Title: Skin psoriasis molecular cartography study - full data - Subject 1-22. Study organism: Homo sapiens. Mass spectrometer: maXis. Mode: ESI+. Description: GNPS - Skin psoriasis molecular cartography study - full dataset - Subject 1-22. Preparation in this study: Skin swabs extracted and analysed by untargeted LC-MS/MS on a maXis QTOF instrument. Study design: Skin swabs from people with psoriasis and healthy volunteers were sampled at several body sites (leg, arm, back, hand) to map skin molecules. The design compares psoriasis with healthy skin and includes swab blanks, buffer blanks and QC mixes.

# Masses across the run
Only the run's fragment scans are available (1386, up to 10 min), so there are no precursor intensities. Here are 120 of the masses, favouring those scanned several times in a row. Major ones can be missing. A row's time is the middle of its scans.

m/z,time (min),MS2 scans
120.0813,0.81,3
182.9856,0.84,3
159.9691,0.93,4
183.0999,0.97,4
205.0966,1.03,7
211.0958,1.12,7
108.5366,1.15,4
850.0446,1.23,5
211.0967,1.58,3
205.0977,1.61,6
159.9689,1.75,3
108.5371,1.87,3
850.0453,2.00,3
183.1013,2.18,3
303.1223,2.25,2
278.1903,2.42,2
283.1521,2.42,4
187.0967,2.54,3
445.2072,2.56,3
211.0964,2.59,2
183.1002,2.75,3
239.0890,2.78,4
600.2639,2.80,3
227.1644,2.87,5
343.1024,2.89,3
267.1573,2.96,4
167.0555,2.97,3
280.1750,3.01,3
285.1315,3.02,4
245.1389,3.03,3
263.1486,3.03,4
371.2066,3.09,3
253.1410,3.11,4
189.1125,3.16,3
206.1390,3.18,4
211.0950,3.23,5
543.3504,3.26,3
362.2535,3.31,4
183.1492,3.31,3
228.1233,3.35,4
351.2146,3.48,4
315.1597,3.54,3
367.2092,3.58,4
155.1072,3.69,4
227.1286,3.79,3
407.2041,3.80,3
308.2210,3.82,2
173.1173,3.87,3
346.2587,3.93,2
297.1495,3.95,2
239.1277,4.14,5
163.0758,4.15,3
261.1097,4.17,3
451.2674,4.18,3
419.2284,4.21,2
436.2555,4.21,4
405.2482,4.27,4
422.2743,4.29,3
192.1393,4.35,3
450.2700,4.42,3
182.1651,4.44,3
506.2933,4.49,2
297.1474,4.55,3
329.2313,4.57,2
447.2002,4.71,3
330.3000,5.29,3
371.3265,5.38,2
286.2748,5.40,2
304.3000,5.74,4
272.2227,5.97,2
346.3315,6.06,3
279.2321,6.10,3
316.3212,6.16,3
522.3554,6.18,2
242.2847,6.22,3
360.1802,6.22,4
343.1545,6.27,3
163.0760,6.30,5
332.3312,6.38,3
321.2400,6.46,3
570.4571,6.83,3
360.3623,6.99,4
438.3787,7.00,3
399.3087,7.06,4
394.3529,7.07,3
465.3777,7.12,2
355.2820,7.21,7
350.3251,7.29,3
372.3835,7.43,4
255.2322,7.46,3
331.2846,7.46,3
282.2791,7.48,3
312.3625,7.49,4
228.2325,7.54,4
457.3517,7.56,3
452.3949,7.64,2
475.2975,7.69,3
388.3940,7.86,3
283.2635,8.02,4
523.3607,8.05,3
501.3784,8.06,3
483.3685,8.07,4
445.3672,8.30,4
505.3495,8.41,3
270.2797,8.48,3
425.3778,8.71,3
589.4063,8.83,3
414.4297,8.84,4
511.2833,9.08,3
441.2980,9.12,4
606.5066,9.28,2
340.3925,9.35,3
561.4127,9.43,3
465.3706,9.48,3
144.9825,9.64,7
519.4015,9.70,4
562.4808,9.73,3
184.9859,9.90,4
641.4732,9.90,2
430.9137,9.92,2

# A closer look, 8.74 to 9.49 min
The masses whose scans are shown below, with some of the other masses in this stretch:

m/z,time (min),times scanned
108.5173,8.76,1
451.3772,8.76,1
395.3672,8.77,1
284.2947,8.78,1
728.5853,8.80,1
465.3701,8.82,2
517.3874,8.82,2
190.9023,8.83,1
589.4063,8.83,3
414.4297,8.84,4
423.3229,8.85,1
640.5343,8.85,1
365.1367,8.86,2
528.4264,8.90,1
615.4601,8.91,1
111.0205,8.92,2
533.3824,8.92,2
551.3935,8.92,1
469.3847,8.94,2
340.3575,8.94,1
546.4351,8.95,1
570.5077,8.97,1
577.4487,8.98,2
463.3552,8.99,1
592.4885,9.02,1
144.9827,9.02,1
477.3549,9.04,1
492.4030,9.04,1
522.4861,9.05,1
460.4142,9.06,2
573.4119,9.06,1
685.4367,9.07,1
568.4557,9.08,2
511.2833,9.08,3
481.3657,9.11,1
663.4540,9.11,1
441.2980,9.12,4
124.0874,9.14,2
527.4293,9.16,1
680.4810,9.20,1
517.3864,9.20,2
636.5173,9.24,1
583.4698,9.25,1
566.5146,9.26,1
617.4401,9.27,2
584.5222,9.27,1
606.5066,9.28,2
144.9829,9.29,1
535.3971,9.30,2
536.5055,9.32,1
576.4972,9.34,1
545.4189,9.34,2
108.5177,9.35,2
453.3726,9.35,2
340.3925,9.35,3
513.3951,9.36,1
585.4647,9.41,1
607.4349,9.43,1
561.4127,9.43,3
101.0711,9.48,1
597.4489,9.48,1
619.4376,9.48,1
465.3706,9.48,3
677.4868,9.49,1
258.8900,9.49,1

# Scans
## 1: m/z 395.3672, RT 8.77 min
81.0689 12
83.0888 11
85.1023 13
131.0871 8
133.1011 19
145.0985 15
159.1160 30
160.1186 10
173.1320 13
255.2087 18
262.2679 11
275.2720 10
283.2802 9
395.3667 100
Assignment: Fragment formulas: 255.2087 C19H27+, 173.1320 C13H17+, 159.1160 C12H15+, 133.1011 C10H13+, 85.1023 C6H13+, 81.0689 C6H9+. Best ion formula, uncertain: C29H47+.

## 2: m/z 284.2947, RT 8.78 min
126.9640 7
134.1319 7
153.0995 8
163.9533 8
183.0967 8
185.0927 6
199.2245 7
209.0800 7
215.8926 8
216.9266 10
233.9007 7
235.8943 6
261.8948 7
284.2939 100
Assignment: Best ion formula, uncertain: C18H38NO+.

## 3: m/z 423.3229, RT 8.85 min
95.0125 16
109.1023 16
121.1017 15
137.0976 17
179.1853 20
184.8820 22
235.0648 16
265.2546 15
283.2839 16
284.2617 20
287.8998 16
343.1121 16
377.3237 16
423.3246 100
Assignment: Best ion formula, uncertain: C27H44NaO2+. This ion alone may not settle the call. Much of the strong signal is not assigned to this ion.

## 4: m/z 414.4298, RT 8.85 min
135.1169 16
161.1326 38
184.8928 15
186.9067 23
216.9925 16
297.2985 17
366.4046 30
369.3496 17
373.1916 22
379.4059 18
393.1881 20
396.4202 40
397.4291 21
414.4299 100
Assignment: Losses from the precursor: H2O to 396.4202. Assigned product ions: 396.4202 C26H54NO+, 135.1169 C10H15+. Best ion formula, uncertain: C26H56NO2+. Much of the strong signal is not assigned to this ion.

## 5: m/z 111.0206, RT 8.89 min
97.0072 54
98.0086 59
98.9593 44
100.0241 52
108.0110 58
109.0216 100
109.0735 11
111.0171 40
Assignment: Best ion formula, uncertain: C2H8O3P+. Much of the strong signal is not assigned to this ion.

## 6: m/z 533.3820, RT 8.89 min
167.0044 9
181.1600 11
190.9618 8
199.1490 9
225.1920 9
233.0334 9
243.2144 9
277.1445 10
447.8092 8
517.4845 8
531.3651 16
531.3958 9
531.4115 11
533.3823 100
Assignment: Assigned ions: 277.1445 C16H21O4+, 199.1490 C15H19+. Best ion formula, uncertain: C32H53O6+.

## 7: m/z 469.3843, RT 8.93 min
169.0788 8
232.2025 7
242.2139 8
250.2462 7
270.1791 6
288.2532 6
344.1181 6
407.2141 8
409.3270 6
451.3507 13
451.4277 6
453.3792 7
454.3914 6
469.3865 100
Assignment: Best ion formula, uncertain: C26H54NaO5+. This ion alone may not settle the call.

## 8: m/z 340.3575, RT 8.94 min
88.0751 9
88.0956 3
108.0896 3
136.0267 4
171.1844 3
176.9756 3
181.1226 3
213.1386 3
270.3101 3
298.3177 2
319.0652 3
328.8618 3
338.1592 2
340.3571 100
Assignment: Best ion formula, uncertain: C22H46NO+. A better scan would help confirm this.

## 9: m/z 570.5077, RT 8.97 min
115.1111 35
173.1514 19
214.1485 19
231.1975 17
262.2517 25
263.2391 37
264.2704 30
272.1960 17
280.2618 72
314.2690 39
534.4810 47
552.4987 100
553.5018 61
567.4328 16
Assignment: Losses from the precursor: H2O to 552.4987. C34H68NO5+; most likely C34H67NO5 as [M+H]+. No structure assigned.

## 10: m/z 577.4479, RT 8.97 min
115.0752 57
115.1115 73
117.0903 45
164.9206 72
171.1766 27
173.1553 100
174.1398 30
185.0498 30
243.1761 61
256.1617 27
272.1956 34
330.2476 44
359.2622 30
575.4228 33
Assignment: Best ion formula, uncertain: C35H61O6+. A better scan would help confirm this.

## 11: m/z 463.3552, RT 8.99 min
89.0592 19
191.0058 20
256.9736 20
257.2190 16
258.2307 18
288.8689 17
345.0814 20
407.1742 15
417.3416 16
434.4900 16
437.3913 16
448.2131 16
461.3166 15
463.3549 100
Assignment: Best ion formula, uncertain: C30H48NaO2+. This ion alone may not settle the call. Much of the strong signal is not assigned to this ion.

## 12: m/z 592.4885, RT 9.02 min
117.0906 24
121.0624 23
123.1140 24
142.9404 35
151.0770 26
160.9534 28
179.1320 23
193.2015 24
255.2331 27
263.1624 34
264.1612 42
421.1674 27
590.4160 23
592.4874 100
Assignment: Comes out with scan 9, and together they fit one molecule, C34H67NO5, as [M+H]+ there and [M+Na]+ here. So this ion is probably C34H67NNaO5+.

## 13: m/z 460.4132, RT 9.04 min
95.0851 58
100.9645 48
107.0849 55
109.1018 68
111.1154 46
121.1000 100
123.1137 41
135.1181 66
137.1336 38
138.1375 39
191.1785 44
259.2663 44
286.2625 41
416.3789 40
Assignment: Composition C30H54NO2+; not identified further. Much of the strong signal is not assigned to this ion.

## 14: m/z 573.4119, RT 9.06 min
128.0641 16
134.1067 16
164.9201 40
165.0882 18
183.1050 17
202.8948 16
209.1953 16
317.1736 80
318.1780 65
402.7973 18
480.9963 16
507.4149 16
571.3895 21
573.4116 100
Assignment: Fragment formulas: 317.1736 C17H26NaO4+, 165.0882 C8H14NaO2+. Best ion formula, uncertain: C33H58NaO6+.

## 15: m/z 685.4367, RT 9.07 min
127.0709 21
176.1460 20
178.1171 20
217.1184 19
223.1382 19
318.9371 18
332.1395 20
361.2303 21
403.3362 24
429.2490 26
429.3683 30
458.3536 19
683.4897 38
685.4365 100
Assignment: Best ion formula, uncertain: C42H63NaO4P+. This ion alone may not settle the call.

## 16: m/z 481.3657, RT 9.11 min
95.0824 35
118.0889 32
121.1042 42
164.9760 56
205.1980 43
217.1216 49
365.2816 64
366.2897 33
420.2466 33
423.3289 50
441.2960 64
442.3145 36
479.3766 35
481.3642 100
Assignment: Best ion formula, uncertain: C30H50NaO3+. This ion alone may not settle the call. Much of the strong signal is not assigned to this ion.

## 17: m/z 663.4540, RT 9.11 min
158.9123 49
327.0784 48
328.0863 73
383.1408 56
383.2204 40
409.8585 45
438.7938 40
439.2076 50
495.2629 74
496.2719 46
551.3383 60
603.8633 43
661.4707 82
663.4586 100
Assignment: Composition C42H64O4P+; not identified further. A better scan would help confirm this.

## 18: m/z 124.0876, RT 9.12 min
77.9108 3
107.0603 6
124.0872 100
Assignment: Losses from the precursor: NH3 to 107.0603. Best ion formula, uncertain: C6H10N3+. A better scan would help confirm this.
Possible structures for C6H9N3 [M+H]+ (probability): benzene-1,3,5-triamine, Nc1cc(N)cc(N)c1 0.11; benzene-1,2,4-triamine, Nc1ccc(N)c(N)c1 0.06; not listed 0.83

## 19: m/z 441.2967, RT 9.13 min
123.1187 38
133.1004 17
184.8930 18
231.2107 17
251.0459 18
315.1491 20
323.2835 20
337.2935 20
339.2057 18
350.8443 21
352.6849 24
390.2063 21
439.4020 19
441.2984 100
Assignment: Best ion formula, uncertain: C26H42NaO4+. This ion alone may not settle the call. Much of the strong signal is not assigned to this ion.

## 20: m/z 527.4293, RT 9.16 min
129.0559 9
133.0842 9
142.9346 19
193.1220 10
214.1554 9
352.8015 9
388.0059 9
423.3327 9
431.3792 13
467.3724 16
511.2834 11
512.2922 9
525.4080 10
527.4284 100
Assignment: No annotation.

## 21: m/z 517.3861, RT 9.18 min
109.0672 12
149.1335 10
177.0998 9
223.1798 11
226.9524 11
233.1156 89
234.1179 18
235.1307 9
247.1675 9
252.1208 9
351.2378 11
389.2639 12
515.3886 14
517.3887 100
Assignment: C30H54NaO5+; most likely C30H54O5 as [M+Na]+. No structure assigned. A better scan would help confirm this.

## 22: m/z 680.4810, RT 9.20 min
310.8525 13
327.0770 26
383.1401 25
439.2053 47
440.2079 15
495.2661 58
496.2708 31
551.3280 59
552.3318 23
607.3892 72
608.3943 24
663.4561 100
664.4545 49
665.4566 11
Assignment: Losses from the precursor: NH3 to 663.4561. Fragments: 663.4561 C42H64O4P+, 607.3892 C38H56O4P+. [M+NH4]+ of C42H63O4P; probably Tris(2,4-di-tert-butylphenyl)phosphate, CC(C)(C)c1ccc(OP(=O)(Oc2ccc(C(C)(C)C)cc2C(C)(C)C)Oc2ccc(C(C)(C)C)cc2C(C)(C)C)c(C(C)(C)C)c1 or a near isomer.
Possible structures for C42H63O4P [M+NH4]+ (probability): Tris(2,4-di-tert-butylphenyl)phosphate, CC(C)(C)c1ccc(OP(=O)(Oc2ccc(C(C)(C)C)cc2C(C)(C)C)Oc2ccc(C(C)(C)C)cc2C(C)(C)C)c(C(C)(C)C)c1 0.36; not listed 0.64

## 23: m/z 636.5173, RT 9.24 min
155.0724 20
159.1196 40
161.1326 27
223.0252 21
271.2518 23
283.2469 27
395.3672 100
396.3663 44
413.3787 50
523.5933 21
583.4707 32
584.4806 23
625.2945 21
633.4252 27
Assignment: Best ion formula, uncertain: C38H70NO6+. A better scan would help confirm this.

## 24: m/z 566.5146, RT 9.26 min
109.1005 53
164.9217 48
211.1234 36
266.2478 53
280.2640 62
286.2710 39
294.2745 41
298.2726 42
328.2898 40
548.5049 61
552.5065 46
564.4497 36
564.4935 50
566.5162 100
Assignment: Losses from the precursor: H2O to 548.5049. Fragment formulas: 548.5049 C35H66NO3+, 280.2640 C18H34NO+, 266.2478 C17H32NO+, 109.1005 C8H13+. Best ion formula, uncertain: C35H68NO4+.

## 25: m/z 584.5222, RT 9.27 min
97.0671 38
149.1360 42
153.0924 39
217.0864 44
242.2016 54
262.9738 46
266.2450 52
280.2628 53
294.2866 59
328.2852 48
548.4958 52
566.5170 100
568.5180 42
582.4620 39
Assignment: Fragments: 566.5170 C35H68NO4+, 280.2628 C18H34NO+. Best ion formula, uncertain: C35H70NO5+.

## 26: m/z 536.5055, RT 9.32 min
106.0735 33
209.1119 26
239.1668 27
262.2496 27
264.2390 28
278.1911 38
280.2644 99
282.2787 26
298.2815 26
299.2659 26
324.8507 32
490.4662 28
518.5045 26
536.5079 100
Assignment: Losses from the precursor: C2H6O to 490.4662. Best ion formula, uncertain: C34H66NO3+. A better scan would help confirm this.

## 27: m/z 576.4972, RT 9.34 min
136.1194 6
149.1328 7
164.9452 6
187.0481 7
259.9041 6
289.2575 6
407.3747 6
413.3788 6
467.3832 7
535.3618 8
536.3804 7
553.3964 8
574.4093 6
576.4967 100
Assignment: Composition C34H67NNaO4+; not identified further. This ion alone may not settle the call.

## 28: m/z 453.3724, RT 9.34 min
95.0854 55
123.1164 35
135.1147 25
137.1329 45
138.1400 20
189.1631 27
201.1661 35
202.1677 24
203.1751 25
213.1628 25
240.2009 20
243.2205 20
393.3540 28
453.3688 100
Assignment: Composition C31H49O2+; not identified further. Much of the strong signal is not assigned to this ion.

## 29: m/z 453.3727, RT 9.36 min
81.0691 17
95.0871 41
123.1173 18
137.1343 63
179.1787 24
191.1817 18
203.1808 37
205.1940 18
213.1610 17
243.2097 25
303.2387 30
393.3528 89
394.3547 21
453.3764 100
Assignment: Losses from the precursor: C2H4O2 to 393.3528. Fragments with one fitting formula: 123.1173 C9H15+.

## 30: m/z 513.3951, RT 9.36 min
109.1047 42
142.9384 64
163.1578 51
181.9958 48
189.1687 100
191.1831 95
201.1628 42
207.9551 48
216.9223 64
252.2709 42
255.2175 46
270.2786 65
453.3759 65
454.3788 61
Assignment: Losses from the precursor: C2H4O2 to 453.3759. Best ion formula, uncertain: C33H53O4+. Much of the strong signal is not assigned to this ion.

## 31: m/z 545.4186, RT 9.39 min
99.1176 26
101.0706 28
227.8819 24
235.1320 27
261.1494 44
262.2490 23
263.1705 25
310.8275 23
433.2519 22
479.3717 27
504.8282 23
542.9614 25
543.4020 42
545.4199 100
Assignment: Fragments with one fitting formula: 101.0706 C4H9N2O+, 99.1176 C7H15+.

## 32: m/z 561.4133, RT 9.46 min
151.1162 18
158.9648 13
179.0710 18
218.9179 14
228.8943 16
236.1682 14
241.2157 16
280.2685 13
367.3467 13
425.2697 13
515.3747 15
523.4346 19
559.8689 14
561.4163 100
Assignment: Fragment formulas: 241.2157 C15H29O2+, 179.0710 C10H11O3+. Best ion formula, uncertain: C34H57O6+. Much of the strong signal is not assigned to this ion.

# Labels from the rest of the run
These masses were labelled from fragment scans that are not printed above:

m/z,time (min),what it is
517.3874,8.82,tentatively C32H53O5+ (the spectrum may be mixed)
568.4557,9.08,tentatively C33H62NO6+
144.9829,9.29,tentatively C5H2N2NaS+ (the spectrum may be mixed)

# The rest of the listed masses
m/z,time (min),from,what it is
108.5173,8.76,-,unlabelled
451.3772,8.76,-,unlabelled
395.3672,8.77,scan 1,tentatively C29H47+
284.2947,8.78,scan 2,tentatively C18H38NO+
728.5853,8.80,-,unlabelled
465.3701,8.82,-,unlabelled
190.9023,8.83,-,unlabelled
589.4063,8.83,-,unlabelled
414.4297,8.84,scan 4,tentatively C26H56NO2+ (the spectrum may be mixed)
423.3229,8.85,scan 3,tentatively C27H44NaO2+ (the spectrum may be mixed)
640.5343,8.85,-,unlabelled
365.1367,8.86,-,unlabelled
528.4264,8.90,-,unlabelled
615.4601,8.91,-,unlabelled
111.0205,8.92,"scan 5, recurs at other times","tentatively C2H8O3P+ (the spectrum may be mixed) (perhaps background, or a peak's tail)"
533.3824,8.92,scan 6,tentatively C32H53O6+
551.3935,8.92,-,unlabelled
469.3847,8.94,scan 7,tentatively C26H54NaO5+
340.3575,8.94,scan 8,tentatively C22H46NO+
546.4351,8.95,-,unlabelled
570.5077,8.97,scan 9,probably C34H67NO5 [M+H]+
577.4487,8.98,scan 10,tentatively C35H61O6+
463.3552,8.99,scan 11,tentatively C30H48NaO2+ (the spectrum may be mixed)
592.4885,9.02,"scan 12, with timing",probably [M+Na]+ of the molecule that gives 570.5077 (C34H67NO5)
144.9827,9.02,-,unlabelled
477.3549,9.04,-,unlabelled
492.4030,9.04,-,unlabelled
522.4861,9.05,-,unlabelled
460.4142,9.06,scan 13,probably C30H54NO2+ (the spectrum may be mixed)
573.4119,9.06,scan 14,tentatively C33H58NaO6+
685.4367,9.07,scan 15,tentatively C42H63NaO4P+
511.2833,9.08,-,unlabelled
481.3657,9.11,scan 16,tentatively C30H50NaO3+ (the spectrum may be mixed)
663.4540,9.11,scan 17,probably C42H64O4P+
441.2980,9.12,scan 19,tentatively C26H42NaO4+ (the spectrum may be mixed)
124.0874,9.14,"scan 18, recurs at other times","tentatively C6H10N3+ (perhaps background, or a peak's tail)"
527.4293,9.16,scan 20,unlabelled
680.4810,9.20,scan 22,"likely Tris(2,4-di-tert-butylphenyl)phosphate or an isomer, C42H63O4P [M+NH4]+, usually a lab contaminant"
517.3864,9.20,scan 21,probably C30H54O5 [M+Na]+
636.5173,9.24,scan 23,tentatively C38H70NO6+
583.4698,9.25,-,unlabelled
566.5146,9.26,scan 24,tentatively C35H68NO4+
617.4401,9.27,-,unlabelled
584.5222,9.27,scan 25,tentatively C35H70NO5+
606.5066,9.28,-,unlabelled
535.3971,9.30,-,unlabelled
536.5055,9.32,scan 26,tentatively C34H66NO3+
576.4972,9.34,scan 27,probably C34H67NNaO4+
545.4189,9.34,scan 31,unlabelled
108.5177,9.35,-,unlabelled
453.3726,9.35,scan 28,probably C31H49O2+ (the spectrum may be mixed)
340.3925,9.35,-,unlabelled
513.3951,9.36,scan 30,tentatively C33H53O4+ (the spectrum may be mixed)
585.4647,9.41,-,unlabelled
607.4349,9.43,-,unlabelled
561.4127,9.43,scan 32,tentatively C34H57O6+ (the spectrum may be mixed)
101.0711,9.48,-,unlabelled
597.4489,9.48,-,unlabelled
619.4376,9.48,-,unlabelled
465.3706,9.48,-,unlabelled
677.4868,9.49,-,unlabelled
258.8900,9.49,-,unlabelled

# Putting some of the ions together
- At 8.97 min, 2 masses probably come from one molecule, C34H67NO5: 570.5077 [M+H]+ and 592.4885 [M+Na]+.